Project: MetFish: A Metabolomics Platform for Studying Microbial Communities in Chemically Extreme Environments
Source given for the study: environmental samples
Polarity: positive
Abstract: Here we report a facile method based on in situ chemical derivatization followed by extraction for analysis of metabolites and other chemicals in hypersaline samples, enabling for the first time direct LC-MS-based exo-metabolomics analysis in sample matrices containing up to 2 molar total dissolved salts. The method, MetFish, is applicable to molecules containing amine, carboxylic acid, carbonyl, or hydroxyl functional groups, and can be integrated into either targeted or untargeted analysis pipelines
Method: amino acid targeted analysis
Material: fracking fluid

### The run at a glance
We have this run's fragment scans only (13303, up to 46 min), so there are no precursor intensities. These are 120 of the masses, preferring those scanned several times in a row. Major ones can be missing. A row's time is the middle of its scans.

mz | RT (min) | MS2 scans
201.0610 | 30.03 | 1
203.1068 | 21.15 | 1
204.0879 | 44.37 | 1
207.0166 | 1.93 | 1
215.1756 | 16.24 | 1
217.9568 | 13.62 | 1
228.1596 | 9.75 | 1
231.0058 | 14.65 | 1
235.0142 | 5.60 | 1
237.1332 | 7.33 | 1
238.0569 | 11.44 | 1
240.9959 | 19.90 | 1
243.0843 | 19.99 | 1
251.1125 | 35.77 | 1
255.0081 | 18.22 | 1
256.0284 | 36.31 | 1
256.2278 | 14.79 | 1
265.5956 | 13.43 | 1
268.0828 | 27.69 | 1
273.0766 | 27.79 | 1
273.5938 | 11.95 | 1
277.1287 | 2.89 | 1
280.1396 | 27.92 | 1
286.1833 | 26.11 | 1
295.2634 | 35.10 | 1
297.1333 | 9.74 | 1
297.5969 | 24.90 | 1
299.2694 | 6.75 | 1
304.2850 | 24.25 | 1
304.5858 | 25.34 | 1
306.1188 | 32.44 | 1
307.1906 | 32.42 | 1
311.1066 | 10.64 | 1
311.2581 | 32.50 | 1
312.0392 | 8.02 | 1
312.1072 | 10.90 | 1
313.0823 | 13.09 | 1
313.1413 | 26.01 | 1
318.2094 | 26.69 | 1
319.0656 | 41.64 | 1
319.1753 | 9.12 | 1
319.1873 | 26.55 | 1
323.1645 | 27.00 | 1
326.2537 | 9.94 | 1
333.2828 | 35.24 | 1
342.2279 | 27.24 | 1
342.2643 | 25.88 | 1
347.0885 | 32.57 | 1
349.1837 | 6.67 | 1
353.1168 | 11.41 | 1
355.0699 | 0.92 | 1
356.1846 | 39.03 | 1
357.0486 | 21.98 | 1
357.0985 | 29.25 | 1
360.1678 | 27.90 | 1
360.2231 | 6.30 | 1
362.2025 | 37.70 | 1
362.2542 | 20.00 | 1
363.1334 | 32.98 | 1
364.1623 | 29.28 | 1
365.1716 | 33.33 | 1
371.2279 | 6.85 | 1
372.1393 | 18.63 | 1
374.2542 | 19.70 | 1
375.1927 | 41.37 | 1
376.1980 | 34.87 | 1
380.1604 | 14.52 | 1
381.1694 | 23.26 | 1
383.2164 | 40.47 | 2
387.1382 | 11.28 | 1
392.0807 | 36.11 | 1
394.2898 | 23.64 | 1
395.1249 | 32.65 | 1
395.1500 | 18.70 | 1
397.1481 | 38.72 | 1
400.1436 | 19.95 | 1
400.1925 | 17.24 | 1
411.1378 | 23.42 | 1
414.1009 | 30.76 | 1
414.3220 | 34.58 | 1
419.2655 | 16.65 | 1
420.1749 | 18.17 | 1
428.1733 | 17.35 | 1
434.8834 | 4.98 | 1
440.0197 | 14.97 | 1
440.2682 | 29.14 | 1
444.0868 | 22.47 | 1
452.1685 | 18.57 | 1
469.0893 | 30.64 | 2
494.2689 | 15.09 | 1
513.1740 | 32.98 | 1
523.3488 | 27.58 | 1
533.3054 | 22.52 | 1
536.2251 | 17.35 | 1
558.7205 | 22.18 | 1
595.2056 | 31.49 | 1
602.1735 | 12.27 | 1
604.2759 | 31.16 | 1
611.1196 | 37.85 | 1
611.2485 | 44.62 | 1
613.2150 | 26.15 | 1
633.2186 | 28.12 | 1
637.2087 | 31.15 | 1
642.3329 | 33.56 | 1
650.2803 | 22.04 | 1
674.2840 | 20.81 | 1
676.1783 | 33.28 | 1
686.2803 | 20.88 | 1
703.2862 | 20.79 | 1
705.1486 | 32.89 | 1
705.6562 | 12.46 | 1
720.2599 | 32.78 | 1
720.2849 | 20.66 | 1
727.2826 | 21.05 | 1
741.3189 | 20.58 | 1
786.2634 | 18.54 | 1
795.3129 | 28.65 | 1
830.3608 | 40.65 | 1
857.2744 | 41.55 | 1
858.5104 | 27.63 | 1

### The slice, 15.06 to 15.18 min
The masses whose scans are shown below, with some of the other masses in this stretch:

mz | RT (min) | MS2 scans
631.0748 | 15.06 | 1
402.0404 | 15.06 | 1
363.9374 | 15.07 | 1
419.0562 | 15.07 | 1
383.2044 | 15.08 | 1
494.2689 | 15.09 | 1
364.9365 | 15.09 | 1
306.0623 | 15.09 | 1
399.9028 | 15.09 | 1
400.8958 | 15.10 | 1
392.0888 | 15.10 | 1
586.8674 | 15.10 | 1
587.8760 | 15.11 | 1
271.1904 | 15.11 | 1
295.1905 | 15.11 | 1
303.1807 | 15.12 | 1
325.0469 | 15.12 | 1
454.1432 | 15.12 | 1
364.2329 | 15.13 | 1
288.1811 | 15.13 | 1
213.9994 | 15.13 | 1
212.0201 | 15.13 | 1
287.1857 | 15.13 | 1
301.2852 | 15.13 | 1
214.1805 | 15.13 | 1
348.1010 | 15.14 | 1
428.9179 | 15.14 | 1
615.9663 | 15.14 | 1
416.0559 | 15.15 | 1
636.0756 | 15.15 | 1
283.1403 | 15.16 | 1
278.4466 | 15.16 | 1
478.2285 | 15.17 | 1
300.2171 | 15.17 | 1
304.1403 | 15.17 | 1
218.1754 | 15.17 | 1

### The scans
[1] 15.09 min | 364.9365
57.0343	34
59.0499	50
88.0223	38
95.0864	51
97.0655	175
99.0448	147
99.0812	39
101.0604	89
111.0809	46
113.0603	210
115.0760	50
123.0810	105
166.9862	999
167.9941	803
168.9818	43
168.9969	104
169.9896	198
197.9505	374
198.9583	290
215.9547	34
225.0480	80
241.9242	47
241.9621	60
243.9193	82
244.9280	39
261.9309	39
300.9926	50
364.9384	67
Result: By mass alone: 123.0810 C8H11O+, 115.0760 C6H11O2+, 113.0603 C6H9O2+, 101.0604 C5H9O2+, 99.0448 C5H7O2+, 97.0655 C6H9O+, 95.0864 C7H11+.

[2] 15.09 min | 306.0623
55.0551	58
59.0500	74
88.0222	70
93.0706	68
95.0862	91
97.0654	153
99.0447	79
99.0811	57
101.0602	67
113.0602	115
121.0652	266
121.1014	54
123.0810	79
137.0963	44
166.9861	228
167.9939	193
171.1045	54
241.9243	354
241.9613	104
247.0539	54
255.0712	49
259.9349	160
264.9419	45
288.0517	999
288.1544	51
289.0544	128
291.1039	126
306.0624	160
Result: Precursor loses H2O to 288.0517. By mass alone: 121.0652 C8H9O+, 101.0602 C5H9O2+, 99.0811 C6H11O+, 99.0447 C5H7O2+, 97.0654 C6H9O+, 95.0862 C7H11+, 93.0706 C7H9+, 59.0500 C3H7O+, 55.0551 C4H7+.

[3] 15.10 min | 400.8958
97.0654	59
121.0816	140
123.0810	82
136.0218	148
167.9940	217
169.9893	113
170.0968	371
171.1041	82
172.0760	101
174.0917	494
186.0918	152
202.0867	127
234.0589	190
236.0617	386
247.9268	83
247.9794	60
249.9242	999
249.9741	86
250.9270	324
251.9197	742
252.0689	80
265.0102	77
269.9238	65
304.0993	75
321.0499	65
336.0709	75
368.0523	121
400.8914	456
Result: By mass alone: 123.0810 C8H11O+, 97.0654 C6H9O+.

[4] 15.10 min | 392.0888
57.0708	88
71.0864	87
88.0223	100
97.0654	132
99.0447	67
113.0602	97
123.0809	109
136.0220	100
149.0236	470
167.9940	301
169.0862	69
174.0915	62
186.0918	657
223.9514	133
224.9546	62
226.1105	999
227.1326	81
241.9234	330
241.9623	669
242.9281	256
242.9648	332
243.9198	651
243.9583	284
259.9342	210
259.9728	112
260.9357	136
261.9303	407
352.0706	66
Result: By mass alone: 123.0809 C8H11O+, 113.0602 C6H9O2+, 99.0447 C5H7O2+, 97.0654 C6H9O+, 71.0864 C5H11+, 57.0708 C4H9+.

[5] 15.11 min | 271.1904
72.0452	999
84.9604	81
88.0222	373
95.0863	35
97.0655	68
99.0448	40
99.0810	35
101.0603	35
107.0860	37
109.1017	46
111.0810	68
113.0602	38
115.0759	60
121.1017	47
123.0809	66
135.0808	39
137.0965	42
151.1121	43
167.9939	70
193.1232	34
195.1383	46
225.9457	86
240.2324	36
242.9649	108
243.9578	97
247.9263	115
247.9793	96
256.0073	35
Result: Tentative composition C15H27O4+. This ion alone may not settle the call. Some main peaks are unassigned, so the spectrum may be mixed.

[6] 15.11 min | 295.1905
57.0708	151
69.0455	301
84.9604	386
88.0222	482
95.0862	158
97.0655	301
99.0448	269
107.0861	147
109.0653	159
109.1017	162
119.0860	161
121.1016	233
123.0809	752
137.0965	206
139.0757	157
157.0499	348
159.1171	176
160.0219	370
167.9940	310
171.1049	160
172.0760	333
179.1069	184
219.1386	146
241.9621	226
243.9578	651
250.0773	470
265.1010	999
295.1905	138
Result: Tentative composition C17H27O4+. Some main peaks are unassigned, so the spectrum may be mixed.

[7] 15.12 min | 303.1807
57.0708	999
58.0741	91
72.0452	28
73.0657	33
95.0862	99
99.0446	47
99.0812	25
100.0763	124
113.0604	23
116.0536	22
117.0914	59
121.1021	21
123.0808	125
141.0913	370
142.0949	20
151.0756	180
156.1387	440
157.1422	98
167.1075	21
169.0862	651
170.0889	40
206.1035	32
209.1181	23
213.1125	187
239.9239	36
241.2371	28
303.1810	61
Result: Tentative composition C15H27O6+.
Annotated peaks:
303.1810 C15H27O6+ precursor
213.1125 C11H17O4+ loss of C4H10O2
169.0862 C9H13O3+
151.0756 C9H11O2+
141.0913 C8H13O2+
123.0808 C8H11O+
117.0914 C6H13O2+
99.0446 C5H7O2+
95.0862 C7H11+
57.0708 C4H9+
Possible structures for C15H26O6 [M+H]+ (probability):
COC1OC2COC(C)(C)OC2CC1OC(=O)C(C)(C)C (0.15)
COC1OC(C)C(OC(=O)C(C)(C)C)C2OC(C)(C)OC12 (0.09)
not listed (0.76)

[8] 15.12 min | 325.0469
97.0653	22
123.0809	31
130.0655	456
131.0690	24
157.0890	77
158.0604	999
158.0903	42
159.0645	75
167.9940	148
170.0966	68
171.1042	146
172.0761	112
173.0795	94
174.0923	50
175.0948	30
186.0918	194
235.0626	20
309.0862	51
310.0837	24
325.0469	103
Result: Tentative composition C17H13N2OS2+.
Annotated peaks:
325.0469 C17H13N2OS2+ precursor
172.0761 C11H10NO+
167.9940 C7H6NS2+
158.0604 C10H8NO+
130.0655 C9H8N+

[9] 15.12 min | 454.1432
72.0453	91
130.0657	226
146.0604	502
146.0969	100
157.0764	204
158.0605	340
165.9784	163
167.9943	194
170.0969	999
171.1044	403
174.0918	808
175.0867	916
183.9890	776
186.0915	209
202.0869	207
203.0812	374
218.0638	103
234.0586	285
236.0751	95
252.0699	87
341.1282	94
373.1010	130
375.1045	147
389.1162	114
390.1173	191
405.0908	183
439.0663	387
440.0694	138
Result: Ion C23H24N3O5S+, likely [M+H]+ of C23H23N3O5S; structure open.
Annotated peaks:
405.0908 C22H17N2O4S+
389.1162 C22H17N2O5+
375.1045 C18H19N2O5S+ loss of C5H5N
373.1010 C22H17N2O2S+
252.0699 C12H14NO3S+
236.0751 C12H14NO2S+
234.0586 C12H12NO2S+
218.0638 C12H12NOS+
202.0869 C12H12NO2+
186.0915 C12H12NO+
175.0867 C10H11N2O+
158.0605 C10H8NO+
157.0764 C10H9N2+
146.0969 C10H12N+
146.0604 C9H8NO+
130.0657 C9H8N+
72.0453 C3H6NO+
Possible structures for C23H23N3O5S [M+H]+ (probability):
CN(C)c1cccc2c(S(=O)(=O)NC(Cc3c[nH]c4ccc(O)cc34)C(=O)O)cccc12 (in silico) (0.11)
not listed (0.89)

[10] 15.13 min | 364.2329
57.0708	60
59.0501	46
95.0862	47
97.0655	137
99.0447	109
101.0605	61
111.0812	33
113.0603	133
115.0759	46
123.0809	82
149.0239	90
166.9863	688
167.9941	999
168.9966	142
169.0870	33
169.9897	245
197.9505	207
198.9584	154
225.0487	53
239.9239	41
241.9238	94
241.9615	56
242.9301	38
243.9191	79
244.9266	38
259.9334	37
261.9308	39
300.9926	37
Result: By mass alone: 123.0809 C8H11O+, 113.0603 C6H9O2+, 101.0605 C5H9O2+, 99.0447 C5H7O2+, 97.0655 C6H9O+, 57.0708 C4H9+.

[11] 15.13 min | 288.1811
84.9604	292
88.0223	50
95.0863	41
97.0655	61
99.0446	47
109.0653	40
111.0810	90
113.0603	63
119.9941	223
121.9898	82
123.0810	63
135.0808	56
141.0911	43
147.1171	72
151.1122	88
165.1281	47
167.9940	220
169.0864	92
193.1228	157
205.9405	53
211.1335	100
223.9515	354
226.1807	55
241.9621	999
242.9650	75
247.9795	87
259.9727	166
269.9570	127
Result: Tentative composition C14H26NO5+. Some main peaks are unassigned, so the spectrum may be mixed.

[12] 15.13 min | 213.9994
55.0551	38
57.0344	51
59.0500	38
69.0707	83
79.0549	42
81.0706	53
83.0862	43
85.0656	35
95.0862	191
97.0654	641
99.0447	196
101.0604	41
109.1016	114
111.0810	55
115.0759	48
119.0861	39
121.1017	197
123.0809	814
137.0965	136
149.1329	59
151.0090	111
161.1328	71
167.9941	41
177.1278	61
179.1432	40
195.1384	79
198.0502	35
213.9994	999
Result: Not annotated.

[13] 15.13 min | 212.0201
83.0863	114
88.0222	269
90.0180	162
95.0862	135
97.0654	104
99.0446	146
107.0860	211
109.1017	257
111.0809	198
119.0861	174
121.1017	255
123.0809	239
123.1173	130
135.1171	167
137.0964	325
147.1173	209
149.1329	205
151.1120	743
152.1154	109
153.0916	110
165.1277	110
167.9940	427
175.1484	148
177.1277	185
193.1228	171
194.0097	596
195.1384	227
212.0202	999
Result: Precursor loses H2O to 194.0097.

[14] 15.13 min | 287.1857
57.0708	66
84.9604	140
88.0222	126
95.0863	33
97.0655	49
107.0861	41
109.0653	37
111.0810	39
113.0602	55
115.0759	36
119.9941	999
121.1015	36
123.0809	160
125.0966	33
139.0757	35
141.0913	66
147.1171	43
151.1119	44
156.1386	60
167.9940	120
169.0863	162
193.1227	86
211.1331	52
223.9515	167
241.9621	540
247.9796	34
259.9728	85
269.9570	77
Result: By mass alone: 123.0809 C8H11O+, 113.0602 C6H9O2+, 57.0708 C4H9+.

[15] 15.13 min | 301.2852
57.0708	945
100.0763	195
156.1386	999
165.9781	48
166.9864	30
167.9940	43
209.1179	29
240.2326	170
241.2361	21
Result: Formula candidates: C17H37N2O2+, score 0.83. Top candidate: [M+H]+ of C17H36N2O2. Under C17H37N2O2+: fragment formulas: 240.2326 C15H30NO+, 156.1386 C9H18NO+, 100.0763 C5H10NO+, 57.0708 C4H9+.

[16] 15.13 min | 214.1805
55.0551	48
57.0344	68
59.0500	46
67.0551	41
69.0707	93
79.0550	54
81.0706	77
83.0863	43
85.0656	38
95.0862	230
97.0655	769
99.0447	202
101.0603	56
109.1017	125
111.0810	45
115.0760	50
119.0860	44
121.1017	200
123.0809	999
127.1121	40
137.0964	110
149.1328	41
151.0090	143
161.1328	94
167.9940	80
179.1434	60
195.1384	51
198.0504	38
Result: Ion C12H24NO2+, likely [M+NH4]+ of C12H20O2; structure open.
Annotated peaks:
179.1434 C12H19O+ loss of H2O + NH3
161.1328 C12H17+ loss of 2 H2O + NH3
149.1328 C11H17+
137.0964 C9H13O+
127.1121 C8H15O+ loss of C4H9NO
121.1017 C9H13+
119.0860 C9H11+
115.0760 C6H11O2+ loss of C6H13N
111.0810 C7H11O+
109.1017 C8H13+
101.0603 C5H9O2+
99.0447 C5H7O2+
97.0655 C6H9O+
95.0862 C7H11+
83.0863 C6H11+
81.0706 C6H9+
79.0550 C6H7+
69.0707 C5H9+
67.0551 C5H7+
59.0500 C3H7O+
57.0344 C3H5O+
55.0551 C4H7+

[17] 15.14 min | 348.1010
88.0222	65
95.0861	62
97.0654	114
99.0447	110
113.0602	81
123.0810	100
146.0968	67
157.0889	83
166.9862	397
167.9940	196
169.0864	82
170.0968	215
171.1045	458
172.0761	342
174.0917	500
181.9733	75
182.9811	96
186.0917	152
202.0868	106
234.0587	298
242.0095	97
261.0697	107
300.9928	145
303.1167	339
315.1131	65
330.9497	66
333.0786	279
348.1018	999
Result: By mass alone: 146.0968 C10H12N+, 123.0810 C8H11O+, 113.0602 C6H9O2+, 99.0447 C5H7O2+, 97.0654 C6H9O+, 95.0861 C7H11+.

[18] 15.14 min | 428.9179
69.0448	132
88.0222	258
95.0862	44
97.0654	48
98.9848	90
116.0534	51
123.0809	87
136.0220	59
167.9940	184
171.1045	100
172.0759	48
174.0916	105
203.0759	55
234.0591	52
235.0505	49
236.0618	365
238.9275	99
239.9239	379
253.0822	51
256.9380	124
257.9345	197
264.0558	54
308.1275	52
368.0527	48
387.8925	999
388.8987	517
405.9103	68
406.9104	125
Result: By mass alone: 123.0809 C8H11O+, 69.0448 C3H5N2+.

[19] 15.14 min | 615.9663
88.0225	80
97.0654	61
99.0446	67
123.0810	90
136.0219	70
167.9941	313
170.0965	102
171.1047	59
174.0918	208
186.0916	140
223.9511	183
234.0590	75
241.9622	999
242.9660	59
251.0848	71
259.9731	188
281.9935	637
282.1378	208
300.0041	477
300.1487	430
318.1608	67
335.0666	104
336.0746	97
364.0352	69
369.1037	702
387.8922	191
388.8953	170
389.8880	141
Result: By mass alone: 123.0810 C8H11O+, 99.0446 C5H7O2+, 97.0654 C6H9O+.

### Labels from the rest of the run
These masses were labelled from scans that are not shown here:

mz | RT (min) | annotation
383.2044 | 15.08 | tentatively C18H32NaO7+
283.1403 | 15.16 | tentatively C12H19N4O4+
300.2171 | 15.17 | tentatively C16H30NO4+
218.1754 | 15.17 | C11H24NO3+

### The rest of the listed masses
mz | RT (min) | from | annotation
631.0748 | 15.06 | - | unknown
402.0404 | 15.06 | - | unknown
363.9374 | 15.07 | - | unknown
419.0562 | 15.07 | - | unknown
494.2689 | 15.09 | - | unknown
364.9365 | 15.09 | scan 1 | unknown
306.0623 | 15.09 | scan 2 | unknown
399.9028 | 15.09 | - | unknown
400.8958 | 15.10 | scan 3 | unknown
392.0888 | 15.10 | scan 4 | unknown
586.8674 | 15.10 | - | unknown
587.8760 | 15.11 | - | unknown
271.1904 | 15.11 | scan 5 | tentatively C15H27O4+ (the spectrum may be mixed)
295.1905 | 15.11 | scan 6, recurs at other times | tentatively C17H27O4+ (the spectrum may be mixed) (perhaps background, or a peak's tail)
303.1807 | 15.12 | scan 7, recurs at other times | tentatively C15H27O6+ (perhaps background, or a peak's tail)
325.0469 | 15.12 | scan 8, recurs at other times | tentatively C17H13N2OS2+ (perhaps background, or a peak's tail)
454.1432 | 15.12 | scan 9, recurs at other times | probably C23H23N3O5S [M+H]+ (perhaps background, or a peak's tail)
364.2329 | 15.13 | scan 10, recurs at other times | unknown (perhaps background, or a peak's tail)
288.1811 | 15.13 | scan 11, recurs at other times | tentatively C14H26NO5+ (the spectrum may be mixed) (perhaps background, or a peak's tail)
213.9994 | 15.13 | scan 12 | unknown
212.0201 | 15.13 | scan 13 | unknown
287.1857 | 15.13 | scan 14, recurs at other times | unknown (perhaps background, or a peak's tail)
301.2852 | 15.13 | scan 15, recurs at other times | unknown (perhaps background, or a peak's tail)
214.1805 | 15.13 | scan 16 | probably C12H20O2 [M+NH4]+
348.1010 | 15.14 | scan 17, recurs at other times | unknown (perhaps background, or a peak's tail)
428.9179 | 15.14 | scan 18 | unknown
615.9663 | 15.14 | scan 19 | unknown
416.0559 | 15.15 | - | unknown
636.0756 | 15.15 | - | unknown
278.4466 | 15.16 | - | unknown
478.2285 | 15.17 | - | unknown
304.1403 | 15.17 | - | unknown